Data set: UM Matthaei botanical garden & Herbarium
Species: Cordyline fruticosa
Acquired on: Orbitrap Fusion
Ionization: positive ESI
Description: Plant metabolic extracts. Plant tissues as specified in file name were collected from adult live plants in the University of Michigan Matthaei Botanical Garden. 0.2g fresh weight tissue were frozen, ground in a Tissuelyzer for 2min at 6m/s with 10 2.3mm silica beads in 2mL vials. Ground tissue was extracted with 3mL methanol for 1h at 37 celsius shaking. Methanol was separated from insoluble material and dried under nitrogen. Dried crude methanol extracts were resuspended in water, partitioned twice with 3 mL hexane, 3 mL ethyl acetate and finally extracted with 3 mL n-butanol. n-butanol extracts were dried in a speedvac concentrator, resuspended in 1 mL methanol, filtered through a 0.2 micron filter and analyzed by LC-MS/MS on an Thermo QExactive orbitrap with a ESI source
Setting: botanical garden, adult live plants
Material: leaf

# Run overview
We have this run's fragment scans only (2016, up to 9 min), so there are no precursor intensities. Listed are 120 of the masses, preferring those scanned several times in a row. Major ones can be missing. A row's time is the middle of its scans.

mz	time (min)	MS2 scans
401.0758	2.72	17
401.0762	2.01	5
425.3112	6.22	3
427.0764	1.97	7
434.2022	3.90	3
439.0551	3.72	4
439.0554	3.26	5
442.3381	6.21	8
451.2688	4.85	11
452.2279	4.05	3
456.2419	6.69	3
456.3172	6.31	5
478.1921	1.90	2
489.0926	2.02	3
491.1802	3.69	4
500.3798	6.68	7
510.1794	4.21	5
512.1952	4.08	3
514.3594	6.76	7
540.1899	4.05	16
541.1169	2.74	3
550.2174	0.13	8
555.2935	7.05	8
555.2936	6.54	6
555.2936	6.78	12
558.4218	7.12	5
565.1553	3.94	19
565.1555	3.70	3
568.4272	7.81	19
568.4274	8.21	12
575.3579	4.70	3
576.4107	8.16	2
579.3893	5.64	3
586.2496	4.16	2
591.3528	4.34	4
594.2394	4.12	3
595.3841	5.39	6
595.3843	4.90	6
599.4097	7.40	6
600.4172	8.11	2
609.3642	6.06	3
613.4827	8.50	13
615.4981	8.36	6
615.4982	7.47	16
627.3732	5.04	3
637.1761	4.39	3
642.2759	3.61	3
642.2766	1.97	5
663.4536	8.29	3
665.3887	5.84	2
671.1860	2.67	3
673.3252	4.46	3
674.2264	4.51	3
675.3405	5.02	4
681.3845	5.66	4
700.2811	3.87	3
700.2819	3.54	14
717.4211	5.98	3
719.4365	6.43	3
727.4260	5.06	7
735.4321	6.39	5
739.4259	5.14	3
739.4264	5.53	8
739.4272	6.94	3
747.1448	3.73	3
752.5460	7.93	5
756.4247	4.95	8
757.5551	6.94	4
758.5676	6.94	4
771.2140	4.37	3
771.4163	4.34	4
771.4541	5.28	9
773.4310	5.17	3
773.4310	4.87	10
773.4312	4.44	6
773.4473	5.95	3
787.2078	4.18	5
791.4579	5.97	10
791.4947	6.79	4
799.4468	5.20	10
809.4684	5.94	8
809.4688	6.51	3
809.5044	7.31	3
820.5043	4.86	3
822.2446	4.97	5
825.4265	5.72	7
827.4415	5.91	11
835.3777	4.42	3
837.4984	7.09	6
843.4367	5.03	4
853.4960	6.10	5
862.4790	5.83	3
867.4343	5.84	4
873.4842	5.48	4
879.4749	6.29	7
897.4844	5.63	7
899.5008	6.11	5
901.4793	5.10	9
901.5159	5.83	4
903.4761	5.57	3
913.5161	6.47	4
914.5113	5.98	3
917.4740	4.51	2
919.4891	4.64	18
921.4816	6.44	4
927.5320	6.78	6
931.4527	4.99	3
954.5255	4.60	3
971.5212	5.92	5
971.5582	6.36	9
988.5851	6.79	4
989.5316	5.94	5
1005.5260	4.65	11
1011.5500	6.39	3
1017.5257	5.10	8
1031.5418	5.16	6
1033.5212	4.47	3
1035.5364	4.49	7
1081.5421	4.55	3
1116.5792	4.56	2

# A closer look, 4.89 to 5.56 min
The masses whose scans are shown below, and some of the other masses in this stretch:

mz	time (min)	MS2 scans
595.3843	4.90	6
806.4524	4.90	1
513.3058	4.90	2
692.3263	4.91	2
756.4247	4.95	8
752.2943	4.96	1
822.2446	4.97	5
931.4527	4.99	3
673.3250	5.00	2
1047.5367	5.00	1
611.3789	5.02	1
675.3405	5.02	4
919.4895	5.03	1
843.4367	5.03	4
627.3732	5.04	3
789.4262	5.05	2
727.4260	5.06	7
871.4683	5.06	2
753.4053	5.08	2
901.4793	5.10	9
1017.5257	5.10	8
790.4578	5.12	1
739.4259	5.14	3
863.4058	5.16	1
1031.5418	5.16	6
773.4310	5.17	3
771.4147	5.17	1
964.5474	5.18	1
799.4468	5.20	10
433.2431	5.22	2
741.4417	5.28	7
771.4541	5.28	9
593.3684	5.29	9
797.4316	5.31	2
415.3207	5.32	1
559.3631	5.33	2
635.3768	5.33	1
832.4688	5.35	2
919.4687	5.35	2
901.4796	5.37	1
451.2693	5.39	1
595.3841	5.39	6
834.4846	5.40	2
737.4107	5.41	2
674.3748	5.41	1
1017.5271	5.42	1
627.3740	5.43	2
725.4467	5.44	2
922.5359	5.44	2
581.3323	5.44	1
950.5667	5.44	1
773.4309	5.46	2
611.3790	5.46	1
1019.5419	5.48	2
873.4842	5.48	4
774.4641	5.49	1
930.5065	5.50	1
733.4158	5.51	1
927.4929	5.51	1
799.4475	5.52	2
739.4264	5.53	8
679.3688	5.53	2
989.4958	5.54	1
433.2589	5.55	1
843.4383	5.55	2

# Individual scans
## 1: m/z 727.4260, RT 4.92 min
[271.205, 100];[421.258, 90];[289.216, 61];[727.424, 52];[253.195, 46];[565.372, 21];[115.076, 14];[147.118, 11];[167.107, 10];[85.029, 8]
C38H63O13+; most likely C38H62O13 as [M+H]+. No structure assigned. (p = 0.81). Likely class: Steroids and steroid derivatives.
Annotated peaks:
  85.029 C4H5O2+
  115.076 C6H11O2+
  147.118 C11H15+
  167.107 C10H15O2+
  253.195 C19H25+
  271.205 C19H27O+
  289.216 C19H29O2+
  421.258 C24H37O6+
  565.372 C32H53O8+
  727.424 C38H63O13+ precursor

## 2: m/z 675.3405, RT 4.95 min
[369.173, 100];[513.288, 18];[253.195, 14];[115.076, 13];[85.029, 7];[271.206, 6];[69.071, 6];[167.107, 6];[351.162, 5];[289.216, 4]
Best ion formula, uncertain: C33H55O12S+. (p = 0.81). Likely class: Steroids and steroid derivatives.
Annotated peaks:
  69.071 C5H9+
  85.029 C4H5O2+
  115.076 C6H11O2+
  167.107 C10H15O2+
  253.195 C19H25+
  271.206 C19H27O+
  289.216 C19H29O2+
  351.162 C19H27O4S+
  369.173 C19H29O5S+
  513.288 C27H45O7S+

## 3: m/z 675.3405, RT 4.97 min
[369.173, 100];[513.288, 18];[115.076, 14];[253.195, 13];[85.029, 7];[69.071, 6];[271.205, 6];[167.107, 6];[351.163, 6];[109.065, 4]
Best ion formula, uncertain: C33H55O12S+. (p = 0.81). Likely class: Steroids and steroid derivatives.
Annotated peaks:
  69.071 C5H9+
  85.029 C4H5O2+
  109.065 C7H9O+
  115.076 C6H11O2+
  167.107 C10H15O2+
  253.195 C19H25+
  271.205 C19H27O+
  351.163 C19H27O4S+
  369.173 C19H29O5S+
  513.288 C27H45O7S+

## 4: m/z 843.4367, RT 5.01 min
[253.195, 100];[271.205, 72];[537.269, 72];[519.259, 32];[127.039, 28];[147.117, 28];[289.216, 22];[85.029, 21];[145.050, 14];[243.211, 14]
C42H67O17+; most likely C42H66O17 as [M+H]+. No structure assigned. (p = 0.84). Likely class: Steroids and steroid derivatives.
Annotated peaks:
  85.029 C4H5O2+
  145.050 C6H9O4+
  147.117 C11H15+
  243.211 C18H27+
  253.195 C19H25+
  271.205 C19H27O+
  289.216 C19H29O2+
  519.259 C28H39O9+
  537.269 C28H41O10+

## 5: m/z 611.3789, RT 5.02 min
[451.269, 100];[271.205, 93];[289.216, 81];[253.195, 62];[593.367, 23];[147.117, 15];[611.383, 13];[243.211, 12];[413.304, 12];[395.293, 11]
C33H55O10+; most likely C33H54O10 as [M+H]+. No structure assigned. (p = 0.99). Likely class: Steroids and steroid derivatives.
Annotated peaks:
  147.117 C11H15+
  243.211 C18H27+
  253.195 C19H25+
  271.205 C19H27O+
  289.216 C19H29O2+
  413.304 C27H41O3+
  451.269 C25H39O7+
  593.367 C33H53O9+ (loss of H2O)
  611.383 C33H55O10+ precursor

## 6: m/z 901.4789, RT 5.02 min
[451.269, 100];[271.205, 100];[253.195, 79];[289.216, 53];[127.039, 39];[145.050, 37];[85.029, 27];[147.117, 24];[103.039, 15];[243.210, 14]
[M+H]+ of C45H72O18; a weak lead is CC1CCC2(OC1)OC1CC3C4CC=C5CC(OC6OC(CO)C(OC7OC(CO)C(O)C(OC8OC(CO)C(O)C(O)C8O)C7O)C(O)C6O)CCC5(C)C4CCC3(C)C1C2C or something close to it. (p = 0.51).
Annotated peaks:
  85.029 C4H5O2+
  103.039 C4H7O3+
  145.050 C6H9O4+
  147.117 C11H15+
  243.210 C18H27+
  253.195 C19H25+
  271.205 C19H27O+
  289.216 C19H29O2+
  451.269 C25H39O7+

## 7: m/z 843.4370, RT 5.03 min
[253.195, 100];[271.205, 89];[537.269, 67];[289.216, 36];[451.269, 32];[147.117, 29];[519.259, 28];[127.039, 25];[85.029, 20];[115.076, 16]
C42H67O17+; most likely C42H66O17 as [M+H]+. No structure assigned. (p = 0.85). Likely class: Steroids and steroid derivatives.
Annotated peaks:
  85.029 C4H5O2+
  115.076 C6H11O2+
  147.117 C11H15+
  253.195 C19H25+
  271.205 C19H27O+
  289.216 C19H29O2+
  451.269 C25H39O7+
  519.259 C28H39O9+
  537.269 C28H41O10+

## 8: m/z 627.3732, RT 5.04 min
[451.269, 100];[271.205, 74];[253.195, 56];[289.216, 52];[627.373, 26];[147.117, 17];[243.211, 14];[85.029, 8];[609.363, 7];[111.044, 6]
C33H55O11+; most likely C33H54O11 as [M+H]+. No structure assigned. (p = 0.99). Likely class: Steroids and steroid derivatives.
Annotated peaks:
  85.029 C4H5O2+
  111.044 C6H7O2+
  147.117 C11H15+
  243.211 C18H27+
  253.195 C19H25+
  271.205 C19H27O+
  289.216 C19H29O2+
  451.269 C25H39O7+
  609.363 C33H53O10+ (loss of H2O)
  627.373 C33H55O11+ precursor

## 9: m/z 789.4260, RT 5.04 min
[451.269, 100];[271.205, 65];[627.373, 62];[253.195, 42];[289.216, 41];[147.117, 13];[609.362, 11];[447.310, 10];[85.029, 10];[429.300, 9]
C39H65O16+; most likely C39H64O16 as [M+H]+. No structure assigned. (p = 0.95). Likely class: Steroids and steroid derivatives.
Annotated peaks:
  85.029 C4H5O2+
  147.117 C11H15+
  253.195 C19H25+
  271.205 C19H27O+
  289.216 C19H29O2+
  429.300 C27H41O4+
  447.310 C27H43O5+
  451.269 C25H39O7+
  609.362 C33H53O10+
  627.373 C33H55O11+

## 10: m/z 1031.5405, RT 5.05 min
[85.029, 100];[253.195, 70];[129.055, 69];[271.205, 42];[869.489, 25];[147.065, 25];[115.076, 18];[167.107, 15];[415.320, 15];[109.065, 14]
Ion formula C51H83O21+; adduct and structure open. (p = 1.00). Likely class: Steroids and steroid derivatives.
Annotated peaks:
  85.029 C4H5O2+
  109.065 C7H9O+
  115.076 C6H11O2+
  129.055 C6H9O3+
  147.065 C6H11O4+
  167.107 C10H15O2+
  253.195 C19H25+
  271.205 C19H27O+
  415.320 C27H43O3+
  869.489 C45H73O16+
Candidates, with the chance of each:
  Protodioscin, CC(CCC1(O)OC2CC3C4CC=C5CC(OC6OC(CO)C(OC7OC(C)C(O)C(O)C7O)C(O)C6OC6OC(C)C(O)C(O)C6O)CCC5(C)C4CCC3(C)C2C1C)COC1OC(CO)C(O)C(O)C1O as [M+H-H2O]+: 0.29
  Pseudoprotodioscin, CC1=C(CCC(C)COC2OC(CO)C(O)C(O)C2O)OC2CC3C4CC=C5CC(OC6OC(CO)C(OC7OC(C)C(O)C(O)C7O)C(O)C6OC6OC(C)C(O)C(O)C6O)CCC5(C)C4CCC3(C)C12 as [M+H]+: 0.06
  CC(CCC1(O)OC2CC3C4CC=C5CC(OC6OC(CO)C(O)C(OC7OC(C)C(O)C(O)C7O)C6OC6OC(C)C(O)C(O)C6O)CCC5(C)C4CCC3(C)C2C1C)COC1OC(CO)C(O)C(O)C1O as [M+H-H2O]+: 0.04
  something else: 0.61

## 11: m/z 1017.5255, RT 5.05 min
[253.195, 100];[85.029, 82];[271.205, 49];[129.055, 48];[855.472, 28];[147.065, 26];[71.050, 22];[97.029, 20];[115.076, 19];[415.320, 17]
[M+H-H2O]+ of C50H82O22; a weak lead is coreajaponins A, CC(CCC1(O)OC2CC3C4CC=C5CC(OC6OC(CO)C(OC7OCC(O)C(O)C7O)C(O)C6OC6OC(C)C(O)C(O)C6O)CCC5(C)C4CCC3(C)C2C1C)COC1OC(CO)C(O)C(O)C1O or something close to it. (p = 0.52). Likely class: Steroids and steroid derivatives.
Annotated peaks:
  71.050 C4H7O+
  85.029 C4H5O2+
  97.029 C5H5O2+
  115.076 C6H11O2+
  129.055 C6H9O3+
  147.065 C6H11O4+
  253.195 C19H25+
  271.205 C19H27O+
  415.320 C27H43O3+
  855.472 C44H71O16+

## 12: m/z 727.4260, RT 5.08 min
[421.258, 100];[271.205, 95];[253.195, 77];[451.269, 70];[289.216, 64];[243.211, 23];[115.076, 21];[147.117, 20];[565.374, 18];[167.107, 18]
C38H63O13+; most likely C38H62O13 as [M+H]+. No structure assigned. (p = 0.82). Likely class: Steroids and steroid derivatives.
Annotated peaks:
  115.076 C6H11O2+
  147.117 C11H15+
  167.107 C10H15O2+
  243.211 C18H27+
  253.195 C19H25+
  271.205 C19H27O+
  289.216 C19H29O2+
  421.258 C24H37O6+
  451.269 C25H39O7+
  565.374 C32H53O8+

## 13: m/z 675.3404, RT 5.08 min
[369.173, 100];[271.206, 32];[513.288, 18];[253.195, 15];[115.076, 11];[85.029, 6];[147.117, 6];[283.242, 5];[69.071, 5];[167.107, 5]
Best ion formula, uncertain: C33H55O12S+. (p = 0.81). Likely class: Steroids and steroid derivatives.
Annotated peaks:
  69.071 C5H9+
  85.029 C4H5O2+
  115.076 C6H11O2+
  147.117 C11H15+
  167.107 C10H15O2+
  253.195 C19H25+
  271.206 C19H27O+
  283.242 C21H31+
  369.173 C19H29O5S+
  513.288 C27H45O7S+

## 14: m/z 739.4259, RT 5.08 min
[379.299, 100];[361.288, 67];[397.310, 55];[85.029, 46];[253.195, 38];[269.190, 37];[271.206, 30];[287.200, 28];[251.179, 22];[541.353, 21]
Ion formula C39H63O13+; adduct and structure open. (p = 0.99). Likely class: Steroids and steroid derivatives.
Annotated peaks:
  85.029 C4H5O2+
  251.179 C19H23+
  253.195 C19H25+
  269.190 C19H25O+
  271.206 C19H27O+
  287.200 C19H27O2+
  361.288 C27H37+
  379.299 C27H39O+
  397.310 C27H41O2+
  541.353 C33H49O6+

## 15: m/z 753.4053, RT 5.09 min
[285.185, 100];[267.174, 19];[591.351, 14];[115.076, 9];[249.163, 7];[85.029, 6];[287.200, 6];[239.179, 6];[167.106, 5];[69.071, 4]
Ion formula C39H61O14+; adduct and structure open. (p = 0.99). Likely class: Steroids and steroid derivatives.
Annotated peaks:
  69.071 C5H9+
  85.029 C4H5O2+
  115.076 C6H11O2+
  167.106 C10H15O2+
  239.179 C18H23+
  249.163 C19H21+
  267.174 C19H23O+
  285.185 C19H25O2+
  287.200 C19H27O2+
  591.351 C33H51O9+

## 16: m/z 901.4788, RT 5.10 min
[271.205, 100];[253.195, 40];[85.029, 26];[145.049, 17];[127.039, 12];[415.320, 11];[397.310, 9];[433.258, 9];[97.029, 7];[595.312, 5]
[M+H-H2O]+ of C45H74O19; a weak lead is CC(CCC1(O)OC2CC3C4CC=C5CC(OC6OC(CO)C(O)C(O)C6OC6OC(CO)C(O)C(O)C6O)CCC5(C)C4CCC3(C)C2C1C)COC1OC(CO)C(O)C(O)C1O or something close to it. (p = 0.52). Likely class: Steroids and steroid derivatives.
Annotated peaks:
  85.029 C4H5O2+
  97.029 C5H5O2+
  145.049 C6H9O4+
  253.195 C19H25+
  271.205 C19H27O+
  397.310 C27H41O2+
  415.320 C27H43O3+
  433.258 C25H37O6+
  595.312 C31H47O11+

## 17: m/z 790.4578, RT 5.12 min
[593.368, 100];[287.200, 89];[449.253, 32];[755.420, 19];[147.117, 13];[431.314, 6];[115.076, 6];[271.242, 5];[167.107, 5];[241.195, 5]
C39H68NO15+; most likely C39H64O15 as [M+NH4]+. No structure assigned. (p = 0.84). Likely class: Steroids and steroid derivatives.
Annotated peaks:
  115.076 C6H11O2+
  147.117 C11H15+
  167.107 C10H15O2+
  241.195 C18H25+
  271.242 C20H31+
  287.200 C19H27O2+
  431.314 C27H43O4+
  449.253 C25H37O7+
  593.368 C33H53O9+
  755.420 C39H63O14+ (loss of H2O + NH3)
Candidates for C39H64O15 [M+NH4]+, with the chance of each:
  CC(CCC1(O)OC2CC3C4CC=C5CC(OC6OC(CO)C(O)C(O)C6O)CC(O)C5(C)C4CCC3(C)C2C1C)COC1OC(CO)C(O)C(O)C1O: 0.14
  CC(CCC1(O)OC2CC3C4CC=C5CC(O)CC(OC6OC(CO)C(O)C(O)C6O)C5(C)C4CCC3(C)C2C1C)COC1OC(CO)C(O)C(O)C1O: 0.06
  something else: 0.80

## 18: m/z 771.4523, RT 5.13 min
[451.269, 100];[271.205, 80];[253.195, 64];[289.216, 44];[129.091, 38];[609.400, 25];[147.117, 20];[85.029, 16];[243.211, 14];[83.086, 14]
Losses from the precursor: C6H10O5 to 609.400. By mass alone: 147.117 C11H15+, 129.091 C7H13O2+, 85.029 C4H5O2+, 83.086 C6H11+. No confident formula. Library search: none.

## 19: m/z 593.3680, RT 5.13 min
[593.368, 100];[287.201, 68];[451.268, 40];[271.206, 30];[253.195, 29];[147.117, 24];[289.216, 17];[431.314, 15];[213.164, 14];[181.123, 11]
C33H53O9+; most likely C33H52O9 as [M+H]+. No structure assigned. (p = 0.94). Likely class: Steroids and steroid derivatives.
Annotated peaks:
  147.117 C11H15+
  181.123 C11H17O2+
  213.164 C16H21+
  253.195 C19H25+
  271.206 C19H27O+
  287.201 C19H27O2+
  289.216 C19H29O2+
  431.314 C27H43O4+
  451.268 C25H39O7+
  593.368 C33H53O9+ precursor

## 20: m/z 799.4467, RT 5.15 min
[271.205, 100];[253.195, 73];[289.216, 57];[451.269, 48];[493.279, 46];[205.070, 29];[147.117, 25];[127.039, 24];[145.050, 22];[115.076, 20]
C41H67O15+; most likely C41H66O15 as [M+H]+. No structure assigned. (p = 0.92). Likely class: Steroids and steroid derivatives.
Annotated peaks:
  115.076 C6H11O2+
  145.050 C6H9O4+
  147.117 C11H15+
  205.070 C8H13O6+
  253.195 C19H25+
  271.205 C19H27O+
  289.216 C19H29O2+
  451.269 C25H39O7+
  493.279 C27H41O8+

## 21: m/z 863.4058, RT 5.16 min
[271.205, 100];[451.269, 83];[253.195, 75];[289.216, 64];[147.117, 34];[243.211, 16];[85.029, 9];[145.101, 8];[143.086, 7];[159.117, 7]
By mass alone: 159.117 C12H15+, 147.117 C11H15+, 145.101 C11H13+, 143.086 C11H11+, 85.029 C4H5O2+. No confident formula. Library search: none.

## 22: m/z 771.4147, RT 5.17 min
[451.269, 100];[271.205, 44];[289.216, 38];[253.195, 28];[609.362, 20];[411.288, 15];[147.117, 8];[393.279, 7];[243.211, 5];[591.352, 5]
C39H63O15+; most likely C39H62O15 as [M+H]+. No structure assigned. (p = 0.81). Likely class: Steroids and steroid derivatives.
Annotated peaks:
  147.117 C11H15+
  243.211 C18H27+
  253.195 C19H25+
  271.205 C19H27O+
  289.216 C19H29O2+
  393.279 C27H37O2+
  411.288 C27H39O3+
  451.269 C25H39O7+
  591.352 C33H51O9+
  609.362 C33H53O10+

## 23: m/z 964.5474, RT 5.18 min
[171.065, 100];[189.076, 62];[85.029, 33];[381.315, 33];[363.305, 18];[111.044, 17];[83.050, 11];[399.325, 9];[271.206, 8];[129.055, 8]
Best ion formula, uncertain: C47H82NO19+. (p = 0.84).
Annotated peaks:
  83.050 C5H7O+
  85.029 C4H5O2+
  111.044 C6H7O2+
  129.055 C6H9O3+
  171.065 C8H11O4+
  189.076 C8H13O5+
  271.206 C19H27O+
  363.305 C27H39+
  381.315 C27H41O+
  399.325 C27H43O2+

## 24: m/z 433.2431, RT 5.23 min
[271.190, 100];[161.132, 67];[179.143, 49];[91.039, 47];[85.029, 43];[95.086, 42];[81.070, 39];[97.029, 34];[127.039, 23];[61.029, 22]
Best ion formula, uncertain: C21H37O9+. (p = 0.63).
Annotated peaks:
  61.029 C2H5O2+
  81.070 C6H9+
  85.029 C4H5O2+
  91.039 C3H7O3+
  95.086 C7H11+
  97.029 C5H5O2+
  161.132 C12H17+
  179.143 C12H19O+
  271.190 C15H27O4+

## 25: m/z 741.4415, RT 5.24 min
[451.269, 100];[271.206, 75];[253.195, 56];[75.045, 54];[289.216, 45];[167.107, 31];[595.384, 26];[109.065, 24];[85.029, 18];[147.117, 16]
C39H65O13+; most likely C39H64O13 as [M+H]+. No structure assigned. (p = 0.90). Likely class: Steroids and steroid derivatives.
Annotated peaks:
  75.045 C3H7O2+
  85.029 C4H5O2+
  109.065 C7H9O+
  147.117 C11H15+
  167.107 C10H15O2+
  253.195 C19H25+
  271.206 C19H27O+
  289.216 C19H29O2+
  451.269 C25H39O7+
  595.384 C33H55O9+

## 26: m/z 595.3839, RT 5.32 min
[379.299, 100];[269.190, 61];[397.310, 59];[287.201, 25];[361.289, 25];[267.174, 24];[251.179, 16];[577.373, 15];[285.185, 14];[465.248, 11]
Ion formula C33H55O9+; adduct and structure open. (p = 0.96). Likely class: Steroids and steroid derivatives.
Annotated peaks:
  251.179 C19H23+
  267.174 C19H23O+
  269.190 C19H25O+
  285.185 C19H25O2+
  287.201 C19H27O2+
  397.310 C27H41O2+
  465.248 C25H37O8+
  577.373 C33H53O8+ (loss of H2O)

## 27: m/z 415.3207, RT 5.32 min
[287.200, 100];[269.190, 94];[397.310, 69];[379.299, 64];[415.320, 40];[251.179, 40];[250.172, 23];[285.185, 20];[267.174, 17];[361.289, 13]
Ion formula C27H43O3+; adduct and structure open. (p = 0.99). Likely class: Steroids and steroid derivatives.
Annotated peaks:
  269.190 C19H25O+
  285.185 C19H25O2+
  287.200 C19H27O2+
  361.289 C27H37+ (loss of 3 H2O)
  379.299 C27H39O+ (loss of 2 H2O)
  397.310 C27H41O2+ (loss of H2O)
  415.320 C27H43O3+ precursor

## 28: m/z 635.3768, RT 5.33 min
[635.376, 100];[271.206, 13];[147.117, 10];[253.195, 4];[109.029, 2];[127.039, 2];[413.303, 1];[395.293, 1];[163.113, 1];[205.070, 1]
Best ion formula, uncertain: C35H55O10+. This scan alone may not settle the call. (p = 0.60).
Annotated peaks:
  109.029 C6H5O2+
  147.117 C11H15+
  163.113 C11H15O+
  205.070 C8H13O6+
  253.195 C19H25+
  271.206 C19H27O+
  395.293 C27H39O2+
  413.303 C27H41O3+
  635.376 C35H55O10+ precursor

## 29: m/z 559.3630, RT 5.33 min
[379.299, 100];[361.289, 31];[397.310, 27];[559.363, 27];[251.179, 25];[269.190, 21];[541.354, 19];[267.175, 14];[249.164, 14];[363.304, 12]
Ion formula C33H51O7+; adduct and structure open. (p = 1.00).
Annotated peaks:
  249.164 C19H21+
  251.179 C19H23+
  267.175 C19H23O+
  269.190 C19H25O+
  361.289 C27H37+
  363.304 C27H39+
  379.299 C27H39O+
  397.310 C27H41O2+
  541.354 C33H49O6+ (loss of H2O)
  559.363 C33H51O7+ precursor

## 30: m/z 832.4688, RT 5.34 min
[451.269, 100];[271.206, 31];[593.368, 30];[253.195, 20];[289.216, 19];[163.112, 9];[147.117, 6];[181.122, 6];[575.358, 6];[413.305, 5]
C41H70NO16+; most likely C41H66O16 as [M+NH4]+. No structure assigned. (p = 0.94). Likely class: Steroids and steroid derivatives.
Annotated peaks:
  147.117 C11H15+
  163.112 C11H15O+
  181.122 C11H17O2+
  253.195 C19H25+
  271.206 C19H27O+
  289.216 C19H29O2+
  413.305 C27H41O3+
  451.269 C25H39O7+
  575.358 C33H51O8+
  593.368 C33H53O9+

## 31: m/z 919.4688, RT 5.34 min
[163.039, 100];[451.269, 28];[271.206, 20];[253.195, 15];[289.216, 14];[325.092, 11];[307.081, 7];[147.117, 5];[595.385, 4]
C48H71O17+; most likely C48H70O17 as [M+H]+. No structure assigned. (p = 0.88). Likely class: Steroids and steroid derivatives.
Annotated peaks:
  147.117 C11H15+
  163.039 C9H7O3+
  253.195 C19H25+
  271.206 C19H27O+
  289.216 C19H29O2+
  307.081 C15H15O7+
  325.092 C15H17O8+
  451.269 C25H39O7+
  595.385 C33H55O9+

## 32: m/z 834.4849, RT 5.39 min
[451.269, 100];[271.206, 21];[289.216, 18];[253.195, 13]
Best ion formula, uncertain: C41H72NO16+. (p = 0.58). Likely class: Steroids and steroid derivatives.
Annotated peaks:
  253.195 C19H25+
  271.206 C19H27O+
  289.216 C19H29O2+
  451.269 C25H39O7+

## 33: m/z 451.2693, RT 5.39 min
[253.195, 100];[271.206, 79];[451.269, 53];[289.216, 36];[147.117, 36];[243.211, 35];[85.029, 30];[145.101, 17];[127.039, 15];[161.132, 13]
Best ion formula, uncertain: C25H39O7+. May be an in-source fragment. (p = 0.79).
Annotated peaks:
  85.029 C4H5O2+
  145.101 C11H13+
  147.117 C11H15+
  161.132 C12H17+
  243.211 C18H27+
  253.195 C19H25+
  271.206 C19H27O+
  289.216 C19H29O2+
  451.269 C25H39O7+ precursor

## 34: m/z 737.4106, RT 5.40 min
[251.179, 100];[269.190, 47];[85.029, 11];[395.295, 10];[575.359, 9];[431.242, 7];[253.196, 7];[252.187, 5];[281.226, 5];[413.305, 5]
Ion formula C39H61O13+; adduct and structure open. (p = 1.00). Likely class: Steroids and steroid derivatives.
Annotated peaks:
  85.029 C4H5O2+
  251.179 C19H23+
  253.196 C19H25+
  269.190 C19H25O+
  281.226 C21H29+
  395.295 C27H39O2+
  413.305 C27H41O3+
  431.242 C25H35O6+
  575.359 C33H51O8+

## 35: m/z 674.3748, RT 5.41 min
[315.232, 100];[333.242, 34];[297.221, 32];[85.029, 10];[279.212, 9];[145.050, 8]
[M+NH4]+ of C33H52O13; a weak lead is Carumbelloside I, CC(=O)C1CCC2(O)C3CC=C4CC(OC5OC(COC6OC(CO)C(O)C(O)C6O)C(O)C(O)C5O)CCC4(C)C3CCC12C or something close to it. (p = 0.51). Likely class: Steroids and steroid derivatives.
Annotated peaks:
  85.029 C4H5O2+
  145.050 C6H9O4+
  279.212 C21H27+
  297.221 C21H29O+
  315.232 C21H31O2+
  333.242 C21H33O3+
Candidates for C33H52O13 [M+NH4]+, with the chance of each:
  Carumbelloside I, CC(=O)C1CCC2(O)C3CC=C4CC(OC5OC(COC6OC(CO)C(O)C(O)C6O)C(O)C(O)C5O)CCC4(C)C3CCC12C: 0.17
  CC(=O)C1CCC2(O)C3CC=C4CC(OC5OC(CO)C(OC6OC(CO)C(O)C(O)C6O)C(O)C5O)CCC4(C)C3CCC12C: 0.16
  something else: 0.67

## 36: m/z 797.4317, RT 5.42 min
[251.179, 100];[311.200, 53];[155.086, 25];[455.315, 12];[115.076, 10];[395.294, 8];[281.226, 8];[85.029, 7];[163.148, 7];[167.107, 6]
Best ion formula, uncertain: C41H65O15+. (p = 0.81).
Annotated peaks:
  85.029 C4H5O2+
  115.076 C6H11O2+
  155.086 C12H11+
  163.148 C12H19+
  167.107 C10H15O2+
  251.179 C19H23+
  281.226 C21H29+
  311.200 C21H27O2+
  395.294 C27H39O2+
  455.315 C29H43O4+

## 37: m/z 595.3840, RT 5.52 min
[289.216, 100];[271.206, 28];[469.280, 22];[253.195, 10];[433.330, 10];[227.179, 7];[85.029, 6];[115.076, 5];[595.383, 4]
C33H55O9+; most likely C33H54O9 as [M+H]+. No structure assigned. (p = 0.85). Likely class: Steroids and steroid derivatives.
Annotated peaks:
  85.029 C4H5O2+
  115.076 C6H11O2+
  227.179 C17H23+
  253.195 C19H25+
  271.206 C19H27O+
  289.216 C19H29O2+
  433.330 C27H45O4+
  469.280 C25H41O8+
  595.383 C33H55O9+ precursor

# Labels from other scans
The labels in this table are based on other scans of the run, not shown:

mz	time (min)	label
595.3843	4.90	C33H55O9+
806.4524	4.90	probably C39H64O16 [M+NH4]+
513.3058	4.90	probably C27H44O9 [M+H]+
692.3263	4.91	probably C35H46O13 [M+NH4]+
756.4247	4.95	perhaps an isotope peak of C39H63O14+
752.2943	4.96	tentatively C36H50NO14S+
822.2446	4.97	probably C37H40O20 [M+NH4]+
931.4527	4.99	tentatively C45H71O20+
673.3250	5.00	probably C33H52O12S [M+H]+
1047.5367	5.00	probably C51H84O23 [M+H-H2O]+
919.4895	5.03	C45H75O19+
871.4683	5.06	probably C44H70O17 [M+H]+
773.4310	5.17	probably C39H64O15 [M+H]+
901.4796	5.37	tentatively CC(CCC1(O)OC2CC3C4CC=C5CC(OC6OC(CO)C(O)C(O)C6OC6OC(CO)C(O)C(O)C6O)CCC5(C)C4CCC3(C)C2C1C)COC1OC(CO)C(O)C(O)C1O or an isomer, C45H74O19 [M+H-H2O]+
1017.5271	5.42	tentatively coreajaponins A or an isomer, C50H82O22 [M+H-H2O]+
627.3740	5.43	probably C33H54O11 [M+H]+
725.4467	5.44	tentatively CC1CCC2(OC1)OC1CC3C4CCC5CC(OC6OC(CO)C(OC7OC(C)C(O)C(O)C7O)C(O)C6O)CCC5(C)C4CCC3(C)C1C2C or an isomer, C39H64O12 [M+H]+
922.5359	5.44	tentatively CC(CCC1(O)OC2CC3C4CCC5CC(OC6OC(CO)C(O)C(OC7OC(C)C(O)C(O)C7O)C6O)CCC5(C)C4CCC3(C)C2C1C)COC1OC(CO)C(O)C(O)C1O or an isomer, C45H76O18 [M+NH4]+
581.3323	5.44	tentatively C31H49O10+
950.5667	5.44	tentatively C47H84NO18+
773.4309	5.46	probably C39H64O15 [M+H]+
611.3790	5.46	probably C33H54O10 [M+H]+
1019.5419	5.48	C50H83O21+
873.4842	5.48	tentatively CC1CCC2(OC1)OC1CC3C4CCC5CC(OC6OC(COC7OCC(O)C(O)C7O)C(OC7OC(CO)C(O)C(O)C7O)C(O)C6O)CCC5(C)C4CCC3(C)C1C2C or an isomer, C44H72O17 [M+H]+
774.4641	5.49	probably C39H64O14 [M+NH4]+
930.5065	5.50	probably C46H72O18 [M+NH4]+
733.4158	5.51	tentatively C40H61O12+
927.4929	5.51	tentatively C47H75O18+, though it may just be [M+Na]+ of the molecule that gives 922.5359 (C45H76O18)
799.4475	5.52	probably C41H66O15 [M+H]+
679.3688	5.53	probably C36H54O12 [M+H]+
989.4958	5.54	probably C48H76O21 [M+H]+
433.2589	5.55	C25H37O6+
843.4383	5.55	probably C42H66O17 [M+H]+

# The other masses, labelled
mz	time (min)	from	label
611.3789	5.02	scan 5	probably C33H54O10 [M+H]+
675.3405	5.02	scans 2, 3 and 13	tentatively C33H55O12S+
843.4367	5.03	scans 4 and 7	probably C42H66O17 [M+H]+
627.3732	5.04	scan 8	probably C33H54O11 [M+H]+
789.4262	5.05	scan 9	probably C39H64O16 [M+H]+
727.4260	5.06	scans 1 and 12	probably C38H62O13 [M+H]+
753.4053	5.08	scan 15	C39H61O14+
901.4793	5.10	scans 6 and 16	tentatively CC1CCC2(OC1)OC1CC3C4CC=C5CC(OC6OC(CO)C(OC7OC(CO)C(O)C(OC8OC(CO)C(O)C(O)C8O)C7O)C(O)C6O)CCC5(C)C4CCC3(C)C1C2C or an isomer, C45H72O18 [M+H]+
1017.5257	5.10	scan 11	tentatively coreajaponins A or an isomer, C50H82O22 [M+H-H2O]+
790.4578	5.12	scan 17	probably C39H64O15 [M+NH4]+
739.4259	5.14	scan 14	C39H63O13+
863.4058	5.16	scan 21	unknown
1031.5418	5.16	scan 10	C51H83O21+
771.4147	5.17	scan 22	probably C39H62O15 [M+H]+
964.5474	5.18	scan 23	tentatively C47H82NO19+
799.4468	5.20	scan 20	probably C41H66O15 [M+H]+
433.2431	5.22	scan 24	tentatively C21H37O9+
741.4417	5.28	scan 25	probably C39H64O13 [M+H]+
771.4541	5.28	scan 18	unknown
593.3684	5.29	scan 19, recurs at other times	probably C33H52O9 [M+H]+ (perhaps background, or a peak's tail)
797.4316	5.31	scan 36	tentatively C41H65O15+
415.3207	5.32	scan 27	C27H43O3+
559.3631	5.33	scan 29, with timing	probably [M+H-2H2O]+ of the molecule that gives 595.3841 (C33H54O9)
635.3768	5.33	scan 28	tentatively C35H55O10+
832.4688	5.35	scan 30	probably C41H66O16 [M+NH4]+
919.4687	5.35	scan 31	probably C48H70O17 [M+H]+
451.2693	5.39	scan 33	tentatively C25H39O7+
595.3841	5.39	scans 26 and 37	probably C33H54O9 [M+H]+
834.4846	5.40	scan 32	tentatively C41H72NO16+
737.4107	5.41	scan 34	C39H61O13+
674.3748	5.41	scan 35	tentatively Carumbelloside I or an isomer, C33H52O13 [M+NH4]+
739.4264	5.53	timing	probably [M+H-H2O]+ of the molecule that gives 774.4641 (C39H64O14)

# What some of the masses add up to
- At 5.39 min, 2 masses probably come from one molecule, C33H54O9: 595.3841 [M+H]+ and 559.3631 [M+H-2H2O]+.
- At 5.49 min, 2 masses probably come from one molecule, C39H64O14: 774.4641 [M+NH4]+ and 739.4264 [M+H-H2O]+.